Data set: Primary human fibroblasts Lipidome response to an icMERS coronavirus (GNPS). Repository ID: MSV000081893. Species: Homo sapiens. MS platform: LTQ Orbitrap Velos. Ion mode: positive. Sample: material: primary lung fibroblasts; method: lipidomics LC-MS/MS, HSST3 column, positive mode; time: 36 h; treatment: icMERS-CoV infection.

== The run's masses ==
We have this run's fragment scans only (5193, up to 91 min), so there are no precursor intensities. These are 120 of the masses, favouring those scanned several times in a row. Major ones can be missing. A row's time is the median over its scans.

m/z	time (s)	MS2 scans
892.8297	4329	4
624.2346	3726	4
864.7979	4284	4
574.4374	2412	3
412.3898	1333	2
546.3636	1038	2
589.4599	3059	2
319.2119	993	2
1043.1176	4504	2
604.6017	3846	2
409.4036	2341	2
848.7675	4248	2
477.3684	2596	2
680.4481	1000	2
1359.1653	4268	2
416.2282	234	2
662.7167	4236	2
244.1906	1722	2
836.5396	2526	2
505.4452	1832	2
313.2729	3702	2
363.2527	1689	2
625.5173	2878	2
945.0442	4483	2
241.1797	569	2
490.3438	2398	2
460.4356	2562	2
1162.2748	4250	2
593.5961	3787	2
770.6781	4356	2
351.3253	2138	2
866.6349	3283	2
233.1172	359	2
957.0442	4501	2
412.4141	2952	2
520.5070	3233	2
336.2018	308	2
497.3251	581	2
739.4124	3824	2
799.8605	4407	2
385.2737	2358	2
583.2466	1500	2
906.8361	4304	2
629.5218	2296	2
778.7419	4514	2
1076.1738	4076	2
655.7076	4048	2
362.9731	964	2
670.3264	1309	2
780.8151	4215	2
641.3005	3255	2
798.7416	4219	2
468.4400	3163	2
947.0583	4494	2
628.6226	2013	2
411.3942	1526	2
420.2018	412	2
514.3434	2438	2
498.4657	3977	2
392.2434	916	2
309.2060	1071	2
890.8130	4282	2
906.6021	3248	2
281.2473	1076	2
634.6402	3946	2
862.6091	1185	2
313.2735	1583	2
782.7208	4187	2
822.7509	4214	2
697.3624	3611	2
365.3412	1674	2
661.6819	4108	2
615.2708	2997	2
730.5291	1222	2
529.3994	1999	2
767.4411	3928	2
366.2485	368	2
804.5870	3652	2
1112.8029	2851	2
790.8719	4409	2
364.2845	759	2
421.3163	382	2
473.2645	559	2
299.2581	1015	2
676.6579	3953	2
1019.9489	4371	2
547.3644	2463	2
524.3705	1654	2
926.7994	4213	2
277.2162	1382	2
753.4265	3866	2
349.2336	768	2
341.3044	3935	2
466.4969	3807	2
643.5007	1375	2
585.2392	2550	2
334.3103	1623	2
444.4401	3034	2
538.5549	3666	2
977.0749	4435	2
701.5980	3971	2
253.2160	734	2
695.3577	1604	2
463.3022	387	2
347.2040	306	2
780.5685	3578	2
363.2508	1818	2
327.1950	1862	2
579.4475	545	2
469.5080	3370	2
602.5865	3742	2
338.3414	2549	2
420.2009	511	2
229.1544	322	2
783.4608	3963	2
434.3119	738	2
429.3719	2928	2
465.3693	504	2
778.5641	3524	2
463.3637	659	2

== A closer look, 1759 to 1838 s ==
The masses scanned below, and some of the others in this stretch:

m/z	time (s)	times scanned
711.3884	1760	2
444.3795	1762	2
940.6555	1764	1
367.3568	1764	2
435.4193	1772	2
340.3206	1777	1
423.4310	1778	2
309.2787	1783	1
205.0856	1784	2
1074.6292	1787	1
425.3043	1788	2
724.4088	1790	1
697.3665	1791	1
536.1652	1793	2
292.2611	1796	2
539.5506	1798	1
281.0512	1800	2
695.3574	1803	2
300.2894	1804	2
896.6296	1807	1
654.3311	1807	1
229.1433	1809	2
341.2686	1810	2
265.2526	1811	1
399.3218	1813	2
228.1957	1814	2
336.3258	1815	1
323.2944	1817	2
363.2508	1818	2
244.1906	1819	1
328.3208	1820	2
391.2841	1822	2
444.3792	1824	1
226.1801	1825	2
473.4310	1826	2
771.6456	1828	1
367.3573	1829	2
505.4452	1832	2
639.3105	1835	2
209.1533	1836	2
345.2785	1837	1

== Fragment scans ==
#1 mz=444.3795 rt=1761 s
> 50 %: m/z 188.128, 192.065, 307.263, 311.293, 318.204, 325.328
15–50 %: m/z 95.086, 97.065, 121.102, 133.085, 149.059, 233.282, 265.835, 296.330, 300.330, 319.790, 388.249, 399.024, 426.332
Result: By mass alone: 121.102 C9H13+, 95.086 C7H11+. No formula scored well. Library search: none.

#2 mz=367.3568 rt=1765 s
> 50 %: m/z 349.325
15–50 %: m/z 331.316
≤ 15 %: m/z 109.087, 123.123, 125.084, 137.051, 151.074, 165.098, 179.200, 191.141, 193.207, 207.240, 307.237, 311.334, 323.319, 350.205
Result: Best ion formula, uncertain: C24H47O2+. Some main peaks are unassigned, so the spectrum may be mixed.

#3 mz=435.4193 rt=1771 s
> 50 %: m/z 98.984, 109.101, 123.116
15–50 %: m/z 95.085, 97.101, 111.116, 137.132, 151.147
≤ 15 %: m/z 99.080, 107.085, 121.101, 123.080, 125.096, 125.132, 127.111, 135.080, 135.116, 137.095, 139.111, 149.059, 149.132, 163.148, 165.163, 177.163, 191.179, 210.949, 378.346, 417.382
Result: Best ion formula, uncertain: C29H55O2+. This scan alone may not settle the call. Confidence 0.77.
Annotated peaks: m/z 191.179 C14H23+; m/z 177.163 C13H21+; m/z 165.163 C12H21+; m/z 163.148 C12H19+; m/z 151.147 C11H19+; m/z 149.132 C11H17+; m/z 139.111 C9H15O+; m/z 137.132 C10H17+; m/z 137.095 C9H13O+; m/z 135.116 C10H15+; m/z 135.080 C9H11O+; m/z 127.111 C8H15O+; m/z 125.132 C9H17+; m/z 125.096 C8H13O+; m/z 123.116 C9H15+; m/z 123.080 C8H11O+; m/z 121.101 C9H13+; m/z 111.116 C8H15+; m/z 109.101 C8H13+; m/z 107.085 C8H11+; m/z 99.080 C6H11O+; m/z 97.101 C7H13+; m/z 95.085 C7H11+

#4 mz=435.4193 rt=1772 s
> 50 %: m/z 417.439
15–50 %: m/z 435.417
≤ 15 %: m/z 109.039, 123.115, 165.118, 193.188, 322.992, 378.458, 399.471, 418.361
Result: Best ion formula, uncertain: C29H55O2+. This scan alone may not settle the call. Some main peaks are unassigned, so the spectrum may be mixed.

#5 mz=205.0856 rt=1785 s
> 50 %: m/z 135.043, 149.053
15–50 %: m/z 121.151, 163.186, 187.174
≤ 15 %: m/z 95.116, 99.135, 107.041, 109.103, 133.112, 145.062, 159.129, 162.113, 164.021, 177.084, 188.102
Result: Ion formula C12H13O3+; adduct and structure open. This scan alone may not settle the call. Some main peaks are unassigned, so the spectrum may be mixed.

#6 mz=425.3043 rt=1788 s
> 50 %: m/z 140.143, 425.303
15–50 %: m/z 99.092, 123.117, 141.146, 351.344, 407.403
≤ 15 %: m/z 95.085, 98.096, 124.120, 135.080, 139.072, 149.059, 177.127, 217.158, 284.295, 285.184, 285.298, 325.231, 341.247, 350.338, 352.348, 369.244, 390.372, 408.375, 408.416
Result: Precursor loses C4H8 to 369.244. By mass alone: 140.143 C9H18N+, 123.117 C9H15+, 99.092 C5H11N2+, 98.096 C6H12N+. No formula scored well. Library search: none.

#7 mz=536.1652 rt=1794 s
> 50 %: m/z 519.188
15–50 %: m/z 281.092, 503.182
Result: Reads as siloxane background ion. This scan alone may not settle the call. Confidence 0.93.

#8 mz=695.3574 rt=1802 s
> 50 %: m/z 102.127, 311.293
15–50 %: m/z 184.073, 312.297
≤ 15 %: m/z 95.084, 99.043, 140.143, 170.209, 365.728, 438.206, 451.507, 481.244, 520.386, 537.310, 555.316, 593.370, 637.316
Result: By mass alone: 140.143 C9H18N+, 102.127 C6H16N+. No formula scored well. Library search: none.

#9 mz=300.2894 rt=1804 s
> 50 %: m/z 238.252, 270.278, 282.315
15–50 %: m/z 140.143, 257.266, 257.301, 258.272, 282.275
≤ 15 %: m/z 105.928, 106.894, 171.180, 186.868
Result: Best ion formula, uncertain: C18H38NO2+.

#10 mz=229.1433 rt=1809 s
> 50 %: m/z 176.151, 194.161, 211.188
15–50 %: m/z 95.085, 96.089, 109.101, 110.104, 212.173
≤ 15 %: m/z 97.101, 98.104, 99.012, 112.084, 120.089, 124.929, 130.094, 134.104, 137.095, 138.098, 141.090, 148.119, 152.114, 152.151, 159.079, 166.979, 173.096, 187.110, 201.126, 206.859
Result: Best ion formula, uncertain: C12H21O4+. This spectrum alone may not be enough to confirm it.

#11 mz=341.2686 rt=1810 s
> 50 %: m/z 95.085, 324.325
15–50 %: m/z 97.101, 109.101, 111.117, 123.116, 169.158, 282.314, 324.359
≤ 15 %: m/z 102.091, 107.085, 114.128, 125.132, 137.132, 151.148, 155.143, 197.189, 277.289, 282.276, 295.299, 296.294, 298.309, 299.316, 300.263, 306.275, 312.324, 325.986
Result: Best ion formula, uncertain: C20H37O4+. Another ion of the same compound would help confirm this. Confidence 0.87.
Annotated peaks: m/z 197.189 C13H25O+; m/z 169.158 C11H21O+; m/z 155.143 C10H19O+; m/z 151.148 C11H19+; m/z 137.132 C10H17+; m/z 125.132 C9H17+; m/z 123.116 C9H15+; m/z 111.117 C8H15+; m/z 109.101 C8H13+; m/z 107.085 C8H11+; m/z 97.101 C7H13+; m/z 95.085 C7H11+

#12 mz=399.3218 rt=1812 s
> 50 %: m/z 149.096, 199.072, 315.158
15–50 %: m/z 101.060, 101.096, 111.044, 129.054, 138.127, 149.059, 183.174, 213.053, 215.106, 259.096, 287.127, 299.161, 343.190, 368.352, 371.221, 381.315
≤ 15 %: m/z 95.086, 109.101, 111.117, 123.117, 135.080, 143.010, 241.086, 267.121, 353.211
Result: By mass alone: 138.127 C9H16N+, 123.117 C9H15+, 111.117 C8H15+, 109.101 C8H13+, 95.086 C7H11+. No formula scored well. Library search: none.

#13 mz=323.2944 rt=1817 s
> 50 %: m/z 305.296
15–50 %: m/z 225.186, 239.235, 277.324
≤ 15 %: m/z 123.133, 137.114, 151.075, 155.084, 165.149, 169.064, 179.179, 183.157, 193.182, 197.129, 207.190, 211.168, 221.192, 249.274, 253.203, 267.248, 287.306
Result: Ion formula C21H39O2+; adduct and structure open. This scan alone may not settle the call. Some main peaks are unassigned, so the spectrum may be mixed.

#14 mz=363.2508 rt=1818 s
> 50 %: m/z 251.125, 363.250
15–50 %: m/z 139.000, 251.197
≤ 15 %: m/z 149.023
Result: [M+Na]+ of C20H36O4; probably Bis(2-ethylhexyl), CCCCC(CC)COC(=O)C=CC(=O)OCC(CC)CCCC or a near isomer. Confidence 0.76.
Annotated peaks: m/z 363.250 C20H36NaO4+ precursor; m/z 251.197 C14H28NaO2+; m/z 251.125 C12H20NaO4+; m/z 139.000 C4H4NaO4+
Chance of each structure for C20H36O4 [M+Na]+: Bis(2-ethylhexyl), CCCCC(CC)COC(=O)C=CC(=O)OCC(CC)CCCC 38%; 2-Butenedioic acid (2Z)-, dioctyl ester, CCCCCCCCOC(=O)C=CC(=O)OCCCCCCCC 7%; bis(6-methylheptyl) (Z)-but-2-enedioate, CC(C)CCCCCOC(=O)C=CC(=O)OCCCCCC(C)C 3%; something else 52%

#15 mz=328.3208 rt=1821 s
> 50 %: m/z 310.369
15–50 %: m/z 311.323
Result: Ion formula C20H42NO2+; adduct and structure open. Some main peaks are unassigned, so the spectrum may be mixed.

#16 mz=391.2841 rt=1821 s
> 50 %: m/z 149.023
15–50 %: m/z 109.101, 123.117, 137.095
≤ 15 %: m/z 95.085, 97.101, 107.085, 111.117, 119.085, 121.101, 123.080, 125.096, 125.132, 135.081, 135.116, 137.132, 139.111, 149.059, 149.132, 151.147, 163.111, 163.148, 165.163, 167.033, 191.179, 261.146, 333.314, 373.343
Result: Best ion formula, uncertain: C24H39O4+. Confidence 0.68.
Annotated peaks: m/z 261.146 C16H21O3+; m/z 191.179 C14H23+; m/z 167.033 C8H7O4+; m/z 165.163 C12H21+; m/z 163.148 C12H19+; m/z 163.111 C11H15O+; m/z 151.147 C11H19+; m/z 149.132 C11H17+; m/z 149.059 C9H9O2+; m/z 149.023 C8H5O3+; m/z 139.111 C9H15O+; m/z 137.132 C10H17+; m/z 137.095 C9H13O+; m/z 135.116 C10H15+; m/z 135.081 C9H11O+; m/z 125.132 C9H17+; m/z 125.096 C8H13O+; m/z 123.117 C9H15+; m/z 123.080 C8H11O+; m/z 121.101 C9H13+; m/z 119.085 C9H11+; m/z 111.117 C8H15+; m/z 109.101 C8H13+; m/z 107.085 C8H11+; m/z 97.101 C7H13+; m/z 95.085 C7H11+

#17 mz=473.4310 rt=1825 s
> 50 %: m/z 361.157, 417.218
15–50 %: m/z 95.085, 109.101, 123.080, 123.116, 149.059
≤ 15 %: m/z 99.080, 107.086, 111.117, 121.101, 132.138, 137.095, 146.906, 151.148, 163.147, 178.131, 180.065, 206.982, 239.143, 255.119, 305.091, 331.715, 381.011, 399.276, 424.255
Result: By mass alone: 163.147 C12H19+, 151.148 C11H19+, 132.138 C7H18NO+, 123.116 C9H15+, 121.101 C9H13+, 111.117 C8H15+, 109.101 C8H13+, 107.086 C8H11+, 95.085 C7H11+. No formula scored well. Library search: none.

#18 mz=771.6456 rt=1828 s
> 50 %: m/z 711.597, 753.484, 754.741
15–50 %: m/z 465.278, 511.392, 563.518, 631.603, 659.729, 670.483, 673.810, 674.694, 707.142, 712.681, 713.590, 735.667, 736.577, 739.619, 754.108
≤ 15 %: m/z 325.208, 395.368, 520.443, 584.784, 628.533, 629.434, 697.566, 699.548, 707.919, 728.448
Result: Precursor loses CH4O to 739.619, HCl to 735.667. No formula scored well. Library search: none.

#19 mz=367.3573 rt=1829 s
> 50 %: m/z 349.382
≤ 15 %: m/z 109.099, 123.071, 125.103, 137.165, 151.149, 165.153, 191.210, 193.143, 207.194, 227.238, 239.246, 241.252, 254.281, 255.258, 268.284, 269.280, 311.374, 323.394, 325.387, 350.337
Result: Ion formula C24H47O2+; adduct and structure open. This scan alone may not settle the call. Some main peaks are unassigned, so the spectrum may be mixed.

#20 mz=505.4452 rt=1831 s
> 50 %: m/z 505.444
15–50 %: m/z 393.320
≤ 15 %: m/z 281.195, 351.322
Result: Tentative formulas, best first: C29H61O6+, score 0.20. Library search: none.

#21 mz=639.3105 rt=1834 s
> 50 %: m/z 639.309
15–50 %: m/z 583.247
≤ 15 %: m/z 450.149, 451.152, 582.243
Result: Best ion formula, uncertain: C44H39N4O+. Confidence 0.75.
Annotated peaks: m/z 639.309 C44H39N4O+ precursor; m/z 583.247 C40H31N4O+ (C4H8 lost); m/z 582.243 C40H30N4O+•; m/z 451.152 C30H19N4O+

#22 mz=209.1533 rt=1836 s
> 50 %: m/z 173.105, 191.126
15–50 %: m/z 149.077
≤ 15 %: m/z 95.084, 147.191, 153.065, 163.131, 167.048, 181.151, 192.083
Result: Ion formula C13H21O2+; adduct and structure open. This scan alone may not settle the call. Some main peaks are unassigned, so the spectrum may be mixed.

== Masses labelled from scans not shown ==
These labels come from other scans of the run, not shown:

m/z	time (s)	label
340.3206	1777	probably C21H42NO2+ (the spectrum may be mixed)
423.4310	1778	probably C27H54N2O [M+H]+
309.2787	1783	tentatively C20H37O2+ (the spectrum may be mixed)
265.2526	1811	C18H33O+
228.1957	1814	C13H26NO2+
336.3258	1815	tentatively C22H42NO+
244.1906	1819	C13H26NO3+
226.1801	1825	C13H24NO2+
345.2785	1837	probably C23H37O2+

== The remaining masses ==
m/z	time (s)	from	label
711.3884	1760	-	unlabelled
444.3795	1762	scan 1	unlabelled
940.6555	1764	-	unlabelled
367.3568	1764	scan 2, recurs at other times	tentatively C24H47O2+ (the spectrum may be mixed) (perhaps background, or a peak's tail)
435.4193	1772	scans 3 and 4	tentatively C29H55O2+
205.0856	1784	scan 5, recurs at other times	probably C12H13O3+ (the spectrum may be mixed) (perhaps background, or a peak's tail)
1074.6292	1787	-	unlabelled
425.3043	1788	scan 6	unlabelled
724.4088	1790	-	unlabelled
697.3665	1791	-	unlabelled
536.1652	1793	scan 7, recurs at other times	probably a siloxane background ion (perhaps background, or a peak's tail)
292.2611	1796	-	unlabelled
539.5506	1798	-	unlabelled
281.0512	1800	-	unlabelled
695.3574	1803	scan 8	unlabelled
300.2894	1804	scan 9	tentatively C18H38NO2+
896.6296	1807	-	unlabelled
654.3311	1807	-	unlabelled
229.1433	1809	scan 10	tentatively C12H21O4+
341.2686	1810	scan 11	tentatively C20H37O4+
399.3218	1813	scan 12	unlabelled
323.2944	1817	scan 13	probably C21H39O2+ (the spectrum may be mixed)
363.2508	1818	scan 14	likely Bis(2-ethylhexyl) or an isomer, C20H36O4 [M+Na]+, usually a lab contaminant
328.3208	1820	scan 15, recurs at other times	probably C20H42NO2+ (the spectrum may be mixed) (perhaps background, or a peak's tail)
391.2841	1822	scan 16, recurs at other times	tentatively C24H39O4+ (perhaps background, or a peak's tail)
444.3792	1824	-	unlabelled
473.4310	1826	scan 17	unlabelled
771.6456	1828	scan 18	unlabelled
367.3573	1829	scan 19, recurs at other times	probably C24H47O2+ (the spectrum may be mixed) (perhaps background, or a peak's tail)
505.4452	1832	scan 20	unlabelled
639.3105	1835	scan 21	tentatively C44H39N4O+
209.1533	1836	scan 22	probably C13H21O2+ (the spectrum may be mixed)